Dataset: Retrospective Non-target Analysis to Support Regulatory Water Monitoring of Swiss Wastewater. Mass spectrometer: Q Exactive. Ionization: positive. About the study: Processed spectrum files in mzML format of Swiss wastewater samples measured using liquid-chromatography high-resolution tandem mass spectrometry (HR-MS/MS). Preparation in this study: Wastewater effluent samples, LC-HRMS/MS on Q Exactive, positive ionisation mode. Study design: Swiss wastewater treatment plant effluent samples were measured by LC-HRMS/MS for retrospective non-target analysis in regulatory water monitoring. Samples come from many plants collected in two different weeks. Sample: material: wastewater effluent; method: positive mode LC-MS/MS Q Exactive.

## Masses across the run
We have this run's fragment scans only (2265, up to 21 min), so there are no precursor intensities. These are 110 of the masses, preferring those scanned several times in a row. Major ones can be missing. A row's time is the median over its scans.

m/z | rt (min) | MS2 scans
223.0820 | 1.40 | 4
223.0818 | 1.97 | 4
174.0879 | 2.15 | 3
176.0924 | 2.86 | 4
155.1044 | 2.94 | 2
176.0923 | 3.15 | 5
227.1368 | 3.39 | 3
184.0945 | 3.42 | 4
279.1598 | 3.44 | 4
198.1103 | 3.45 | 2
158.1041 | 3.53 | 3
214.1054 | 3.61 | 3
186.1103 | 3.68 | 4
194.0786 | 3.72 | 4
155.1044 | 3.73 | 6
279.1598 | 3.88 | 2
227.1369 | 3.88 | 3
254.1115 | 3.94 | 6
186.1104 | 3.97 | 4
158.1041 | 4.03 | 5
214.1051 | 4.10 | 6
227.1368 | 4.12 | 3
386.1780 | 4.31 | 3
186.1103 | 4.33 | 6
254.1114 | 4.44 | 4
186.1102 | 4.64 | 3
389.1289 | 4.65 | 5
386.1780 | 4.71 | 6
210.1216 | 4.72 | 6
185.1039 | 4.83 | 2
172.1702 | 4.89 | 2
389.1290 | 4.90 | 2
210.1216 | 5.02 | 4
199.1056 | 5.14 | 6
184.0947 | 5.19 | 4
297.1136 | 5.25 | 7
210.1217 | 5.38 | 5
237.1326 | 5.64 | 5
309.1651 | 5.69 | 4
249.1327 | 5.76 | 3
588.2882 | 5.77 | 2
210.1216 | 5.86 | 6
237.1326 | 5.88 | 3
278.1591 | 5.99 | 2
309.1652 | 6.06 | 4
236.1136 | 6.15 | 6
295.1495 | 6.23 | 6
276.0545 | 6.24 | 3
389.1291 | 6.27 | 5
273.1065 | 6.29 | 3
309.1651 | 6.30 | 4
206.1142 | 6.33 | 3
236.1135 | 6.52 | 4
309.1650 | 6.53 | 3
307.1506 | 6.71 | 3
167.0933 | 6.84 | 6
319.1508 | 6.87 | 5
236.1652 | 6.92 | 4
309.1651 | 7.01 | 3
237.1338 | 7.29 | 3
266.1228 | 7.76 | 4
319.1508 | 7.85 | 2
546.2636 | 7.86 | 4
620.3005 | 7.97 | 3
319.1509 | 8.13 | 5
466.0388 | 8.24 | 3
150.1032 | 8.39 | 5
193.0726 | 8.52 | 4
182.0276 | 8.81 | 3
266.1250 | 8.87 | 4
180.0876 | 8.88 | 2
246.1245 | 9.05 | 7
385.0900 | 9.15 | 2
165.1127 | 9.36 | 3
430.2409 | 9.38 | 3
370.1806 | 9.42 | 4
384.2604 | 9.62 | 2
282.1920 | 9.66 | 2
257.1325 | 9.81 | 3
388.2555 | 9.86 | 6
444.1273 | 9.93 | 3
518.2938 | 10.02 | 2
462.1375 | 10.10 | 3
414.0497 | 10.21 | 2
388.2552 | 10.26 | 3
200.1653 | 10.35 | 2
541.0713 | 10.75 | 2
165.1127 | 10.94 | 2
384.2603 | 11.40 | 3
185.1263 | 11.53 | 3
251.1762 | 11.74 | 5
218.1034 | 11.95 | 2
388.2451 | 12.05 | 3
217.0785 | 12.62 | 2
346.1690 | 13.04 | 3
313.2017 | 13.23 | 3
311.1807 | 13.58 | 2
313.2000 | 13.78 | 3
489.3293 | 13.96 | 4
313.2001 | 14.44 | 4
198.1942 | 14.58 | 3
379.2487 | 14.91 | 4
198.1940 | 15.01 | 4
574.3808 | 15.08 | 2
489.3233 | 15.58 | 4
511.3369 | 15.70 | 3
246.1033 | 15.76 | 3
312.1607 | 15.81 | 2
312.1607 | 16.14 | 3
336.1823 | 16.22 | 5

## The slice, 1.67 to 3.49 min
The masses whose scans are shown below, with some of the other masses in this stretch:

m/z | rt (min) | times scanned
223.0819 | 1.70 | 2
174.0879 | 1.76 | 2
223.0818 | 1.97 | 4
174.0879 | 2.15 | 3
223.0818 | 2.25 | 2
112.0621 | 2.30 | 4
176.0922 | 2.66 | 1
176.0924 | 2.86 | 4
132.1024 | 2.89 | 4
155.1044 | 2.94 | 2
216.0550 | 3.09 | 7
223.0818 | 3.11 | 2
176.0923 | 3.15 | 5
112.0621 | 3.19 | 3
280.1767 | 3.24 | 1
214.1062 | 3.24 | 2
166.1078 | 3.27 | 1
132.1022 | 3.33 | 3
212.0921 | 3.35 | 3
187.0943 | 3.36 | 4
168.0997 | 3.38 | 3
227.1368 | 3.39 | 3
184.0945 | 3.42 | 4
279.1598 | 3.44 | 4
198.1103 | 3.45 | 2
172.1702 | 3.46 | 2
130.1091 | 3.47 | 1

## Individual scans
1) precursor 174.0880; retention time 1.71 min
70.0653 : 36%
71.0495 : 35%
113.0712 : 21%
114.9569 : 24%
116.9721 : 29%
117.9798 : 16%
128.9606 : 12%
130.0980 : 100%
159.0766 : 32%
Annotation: Mass differences fit CO2 to 130.0980. Fragments: 130.0980 C5H12N3O+, 113.0712 C5H9N2O+, 71.0495 C4H7O+, 70.0653 C4H8N+. Tentative composition C6H12N3O3+.
Chance of each structure for C6H11N3O3 [M+H]+: 2-oxoarginine, N=C(N)NCCCC(=O)C(=O)O (33%) | none of these (67%)

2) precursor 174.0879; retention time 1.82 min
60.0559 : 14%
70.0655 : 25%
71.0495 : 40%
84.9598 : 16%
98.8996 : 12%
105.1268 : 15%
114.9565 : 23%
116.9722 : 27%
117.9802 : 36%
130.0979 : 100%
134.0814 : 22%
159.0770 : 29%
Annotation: Mass differences fit CO2 to 130.0979. Assigned ions: 130.0979 C5H12N3O+, 71.0495 C4H7O+, 70.0655 C4H8N+. Tentative composition C6H12N3O3+.
Chance of each structure for C6H11N3O3 [M+H]+: 2-oxoarginine, N=C(N)NCCCC(=O)C(=O)O (33%) | none of these (67%)

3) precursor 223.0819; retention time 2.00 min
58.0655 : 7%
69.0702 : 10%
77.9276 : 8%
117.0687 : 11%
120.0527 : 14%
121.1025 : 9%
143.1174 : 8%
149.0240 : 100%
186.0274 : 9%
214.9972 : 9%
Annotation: By mass alone: 58.0655 C3H8N+.

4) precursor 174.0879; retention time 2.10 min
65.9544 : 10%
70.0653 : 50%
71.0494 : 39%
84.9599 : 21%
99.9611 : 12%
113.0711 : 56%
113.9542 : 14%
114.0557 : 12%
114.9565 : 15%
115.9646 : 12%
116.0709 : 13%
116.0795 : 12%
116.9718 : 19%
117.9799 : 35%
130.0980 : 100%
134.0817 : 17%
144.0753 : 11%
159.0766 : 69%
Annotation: Mass differences fit CO2 to 130.0980. Peaks explained: 130.0980 C5H12N3O+, 113.0711 C5H9N2O+. Tentative composition C6H12N3O3+.
Chance of each structure for C6H11N3O3 [M+H]+: 2-oxoarginine, N=C(N)NCCCC(=O)C(=O)O (33%) | none of these (67%)

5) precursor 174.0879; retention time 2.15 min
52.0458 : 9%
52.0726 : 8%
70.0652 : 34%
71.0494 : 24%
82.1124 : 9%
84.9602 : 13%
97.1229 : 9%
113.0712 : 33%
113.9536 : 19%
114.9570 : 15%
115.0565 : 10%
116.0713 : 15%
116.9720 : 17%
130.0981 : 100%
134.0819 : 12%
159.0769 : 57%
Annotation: Mass differences fit CO2 to 130.0981. Fragments: 130.0981 C5H12N3O+, 113.0712 C5H9N2O+, 71.0494 C4H7O+, 70.0652 C4H8N+. Tentative composition C6H12N3O3+.
Chance of each structure for C6H11N3O3 [M+H]+: 2-oxoarginine, N=C(N)NCCCC(=O)C(=O)O (33%) | none of these (67%)

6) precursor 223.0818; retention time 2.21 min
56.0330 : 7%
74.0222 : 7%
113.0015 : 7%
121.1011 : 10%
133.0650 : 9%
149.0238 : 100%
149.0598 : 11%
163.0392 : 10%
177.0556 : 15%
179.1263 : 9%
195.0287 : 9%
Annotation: Not annotated.

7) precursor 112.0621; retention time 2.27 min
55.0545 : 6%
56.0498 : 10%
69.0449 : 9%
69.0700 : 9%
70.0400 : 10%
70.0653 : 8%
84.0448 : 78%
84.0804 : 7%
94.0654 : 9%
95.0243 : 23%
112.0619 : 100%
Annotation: The ion is C3H6N5+.

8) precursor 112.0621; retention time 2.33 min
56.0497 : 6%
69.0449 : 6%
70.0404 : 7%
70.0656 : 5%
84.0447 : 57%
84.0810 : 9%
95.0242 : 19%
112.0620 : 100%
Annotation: The ion is C3H6N5+.

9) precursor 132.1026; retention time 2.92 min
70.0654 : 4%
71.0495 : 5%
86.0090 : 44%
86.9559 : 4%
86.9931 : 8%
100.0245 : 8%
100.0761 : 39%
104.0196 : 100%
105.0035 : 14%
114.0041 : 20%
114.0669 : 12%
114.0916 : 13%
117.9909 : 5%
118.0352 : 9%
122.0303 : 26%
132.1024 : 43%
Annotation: Mass differences fit H2O to 114.0916, CH4O to 100.0761. Fragments: 114.0916 C6H12NO+, 100.0761 C5H10NO+. Ion C6H14NO2+, likely [M+H]+ of C6H13NO2; structure open. Much of the strong signal is not assigned to this ion.

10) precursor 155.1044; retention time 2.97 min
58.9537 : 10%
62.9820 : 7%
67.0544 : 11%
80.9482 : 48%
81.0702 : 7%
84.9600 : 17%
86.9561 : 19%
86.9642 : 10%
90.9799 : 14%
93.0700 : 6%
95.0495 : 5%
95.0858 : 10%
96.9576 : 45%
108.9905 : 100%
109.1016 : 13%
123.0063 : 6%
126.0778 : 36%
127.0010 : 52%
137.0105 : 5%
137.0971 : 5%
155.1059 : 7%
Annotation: By mass alone: 95.0495 C6H7O+, 81.0702 C6H9+.

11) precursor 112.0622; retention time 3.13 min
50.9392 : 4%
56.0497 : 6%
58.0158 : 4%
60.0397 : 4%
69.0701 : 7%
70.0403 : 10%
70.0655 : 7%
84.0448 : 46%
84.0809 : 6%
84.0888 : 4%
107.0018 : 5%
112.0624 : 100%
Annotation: The ion is C3H6N5+.

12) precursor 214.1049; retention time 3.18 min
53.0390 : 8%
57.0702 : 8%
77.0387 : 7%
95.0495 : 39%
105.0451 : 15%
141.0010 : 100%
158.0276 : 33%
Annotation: By mass alone: 105.0451 C6H5N2+, 57.0702 C4H9+.

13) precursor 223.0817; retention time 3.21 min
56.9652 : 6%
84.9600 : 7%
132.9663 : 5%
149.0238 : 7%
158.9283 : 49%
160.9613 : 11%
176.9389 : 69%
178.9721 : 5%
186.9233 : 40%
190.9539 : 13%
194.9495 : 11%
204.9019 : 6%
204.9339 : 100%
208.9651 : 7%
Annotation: Reads as inorganic or metal-containing ion.

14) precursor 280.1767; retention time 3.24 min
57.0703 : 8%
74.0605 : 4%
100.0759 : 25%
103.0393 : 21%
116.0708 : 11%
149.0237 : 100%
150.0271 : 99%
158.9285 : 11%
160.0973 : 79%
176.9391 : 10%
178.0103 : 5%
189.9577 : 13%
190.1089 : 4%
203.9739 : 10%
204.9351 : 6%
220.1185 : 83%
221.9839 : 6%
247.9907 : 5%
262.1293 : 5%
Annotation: By mass alone: 160.0973 C7H14NO3+, 116.0708 C5H10NO2+, 103.0393 C4H7O3+, 100.0759 C5H10NO+, 57.0703 C4H9+.

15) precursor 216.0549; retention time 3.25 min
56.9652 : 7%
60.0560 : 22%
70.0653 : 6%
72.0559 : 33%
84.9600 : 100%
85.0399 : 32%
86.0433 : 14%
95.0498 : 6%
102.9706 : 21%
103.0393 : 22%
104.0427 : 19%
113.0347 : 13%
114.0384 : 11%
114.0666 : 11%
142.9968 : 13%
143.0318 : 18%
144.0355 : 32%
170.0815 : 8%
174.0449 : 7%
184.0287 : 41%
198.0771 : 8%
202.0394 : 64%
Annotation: Mass differences fit CH4O to 184.0287. By mass alone: 170.0815 C8H12NO3+, 114.0666 C4H8N3O+, 113.0347 C4H5N2O2+, 85.0399 C3H5N2O+, 72.0559 C2H6N3+.

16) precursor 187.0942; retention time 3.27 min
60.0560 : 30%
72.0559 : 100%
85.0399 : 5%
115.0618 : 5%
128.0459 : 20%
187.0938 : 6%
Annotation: By mass alone: 72.0559 C2H6N3+.

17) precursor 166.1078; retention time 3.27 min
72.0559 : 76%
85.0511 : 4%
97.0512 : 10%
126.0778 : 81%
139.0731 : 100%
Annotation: By mass alone: 97.0512 C3H5N4+, 72.0559 C2H6N3+.

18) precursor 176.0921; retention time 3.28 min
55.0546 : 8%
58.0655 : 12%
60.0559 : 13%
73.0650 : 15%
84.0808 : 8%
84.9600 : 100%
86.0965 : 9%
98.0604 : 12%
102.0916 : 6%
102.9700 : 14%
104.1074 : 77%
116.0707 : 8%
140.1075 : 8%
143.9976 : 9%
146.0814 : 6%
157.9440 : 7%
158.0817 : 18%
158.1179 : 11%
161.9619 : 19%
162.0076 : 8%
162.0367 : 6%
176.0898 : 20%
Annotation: Mass differences fit H2O to 158.0817. Assigned product ions: 158.0817 C7H12NO3+, 104.1074 C5H14NO+, 73.0650 C4H9O+. Ion C7H14NO4+, likely [M+H]+ of C7H13NO4; structure open.

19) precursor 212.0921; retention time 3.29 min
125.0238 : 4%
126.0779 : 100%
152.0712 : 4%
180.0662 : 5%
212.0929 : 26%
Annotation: The ion is C10H14NO4+. A better scan would help confirm this. Much of the strong signal is not assigned to this ion.

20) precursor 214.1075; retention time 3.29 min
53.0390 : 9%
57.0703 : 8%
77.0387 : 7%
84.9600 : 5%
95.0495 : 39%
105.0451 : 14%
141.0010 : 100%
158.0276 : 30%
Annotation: By mass alone: 105.0451 C6H5N2+, 95.0495 C6H7O+, 77.0387 C6H5+, 57.0703 C4H9+, 53.0390 C4H5+.

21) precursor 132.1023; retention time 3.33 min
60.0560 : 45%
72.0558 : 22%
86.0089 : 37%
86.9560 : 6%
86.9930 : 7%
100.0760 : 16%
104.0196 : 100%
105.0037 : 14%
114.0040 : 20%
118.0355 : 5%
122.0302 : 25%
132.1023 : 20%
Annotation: Mass differences fit CH4O to 100.0760. Ion C6H14NO2+, likely [M+H]+ of C6H13NO2; structure open. Much of the strong signal is not assigned to this ion.

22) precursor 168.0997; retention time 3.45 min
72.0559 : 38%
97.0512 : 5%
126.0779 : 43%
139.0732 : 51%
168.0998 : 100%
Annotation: Ion C5H10N7+, likely [M+H]+ of C5H9N7; structure open.

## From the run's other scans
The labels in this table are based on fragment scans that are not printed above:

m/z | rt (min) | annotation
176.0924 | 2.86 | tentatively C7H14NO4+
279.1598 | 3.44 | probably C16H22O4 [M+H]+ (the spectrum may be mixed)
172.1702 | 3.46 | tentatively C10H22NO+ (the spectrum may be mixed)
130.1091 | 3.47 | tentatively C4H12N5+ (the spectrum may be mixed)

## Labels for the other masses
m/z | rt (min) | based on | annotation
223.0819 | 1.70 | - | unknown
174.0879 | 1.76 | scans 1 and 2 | tentatively C6H12N3O3+
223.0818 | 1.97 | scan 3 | unknown
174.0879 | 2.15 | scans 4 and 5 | tentatively C6H12N3O3+
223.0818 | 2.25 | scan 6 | unknown
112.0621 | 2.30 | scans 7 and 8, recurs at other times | probably C3H6N5+ (perhaps background, or a peak's tail)
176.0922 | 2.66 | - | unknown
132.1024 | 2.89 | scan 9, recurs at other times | probably C6H13NO2 [M+H]+ (the spectrum may be mixed) (perhaps background, or a peak's tail)
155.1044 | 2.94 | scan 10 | unknown
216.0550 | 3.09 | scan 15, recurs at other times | unknown (perhaps background, or a peak's tail)
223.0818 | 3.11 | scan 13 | probably an inorganic or metal-containing ion
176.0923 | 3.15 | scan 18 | probably C7H13NO4 [M+H]+
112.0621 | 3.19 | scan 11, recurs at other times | probably C3H6N5+ (perhaps background, or a peak's tail)
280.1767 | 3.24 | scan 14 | unknown
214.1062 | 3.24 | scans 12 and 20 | unknown
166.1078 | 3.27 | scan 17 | unknown
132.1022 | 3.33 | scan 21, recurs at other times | probably C6H13NO2 [M+H]+ (the spectrum may be mixed) (perhaps background, or a peak's tail)
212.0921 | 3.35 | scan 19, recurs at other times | probably C10H14NO4+ (the spectrum may be mixed) (perhaps background, or a peak's tail)
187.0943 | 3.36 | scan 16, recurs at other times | unknown (perhaps background, or a peak's tail)
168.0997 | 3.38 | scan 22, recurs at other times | probably C5H9N7 [M+H]+ (perhaps background, or a peak's tail)
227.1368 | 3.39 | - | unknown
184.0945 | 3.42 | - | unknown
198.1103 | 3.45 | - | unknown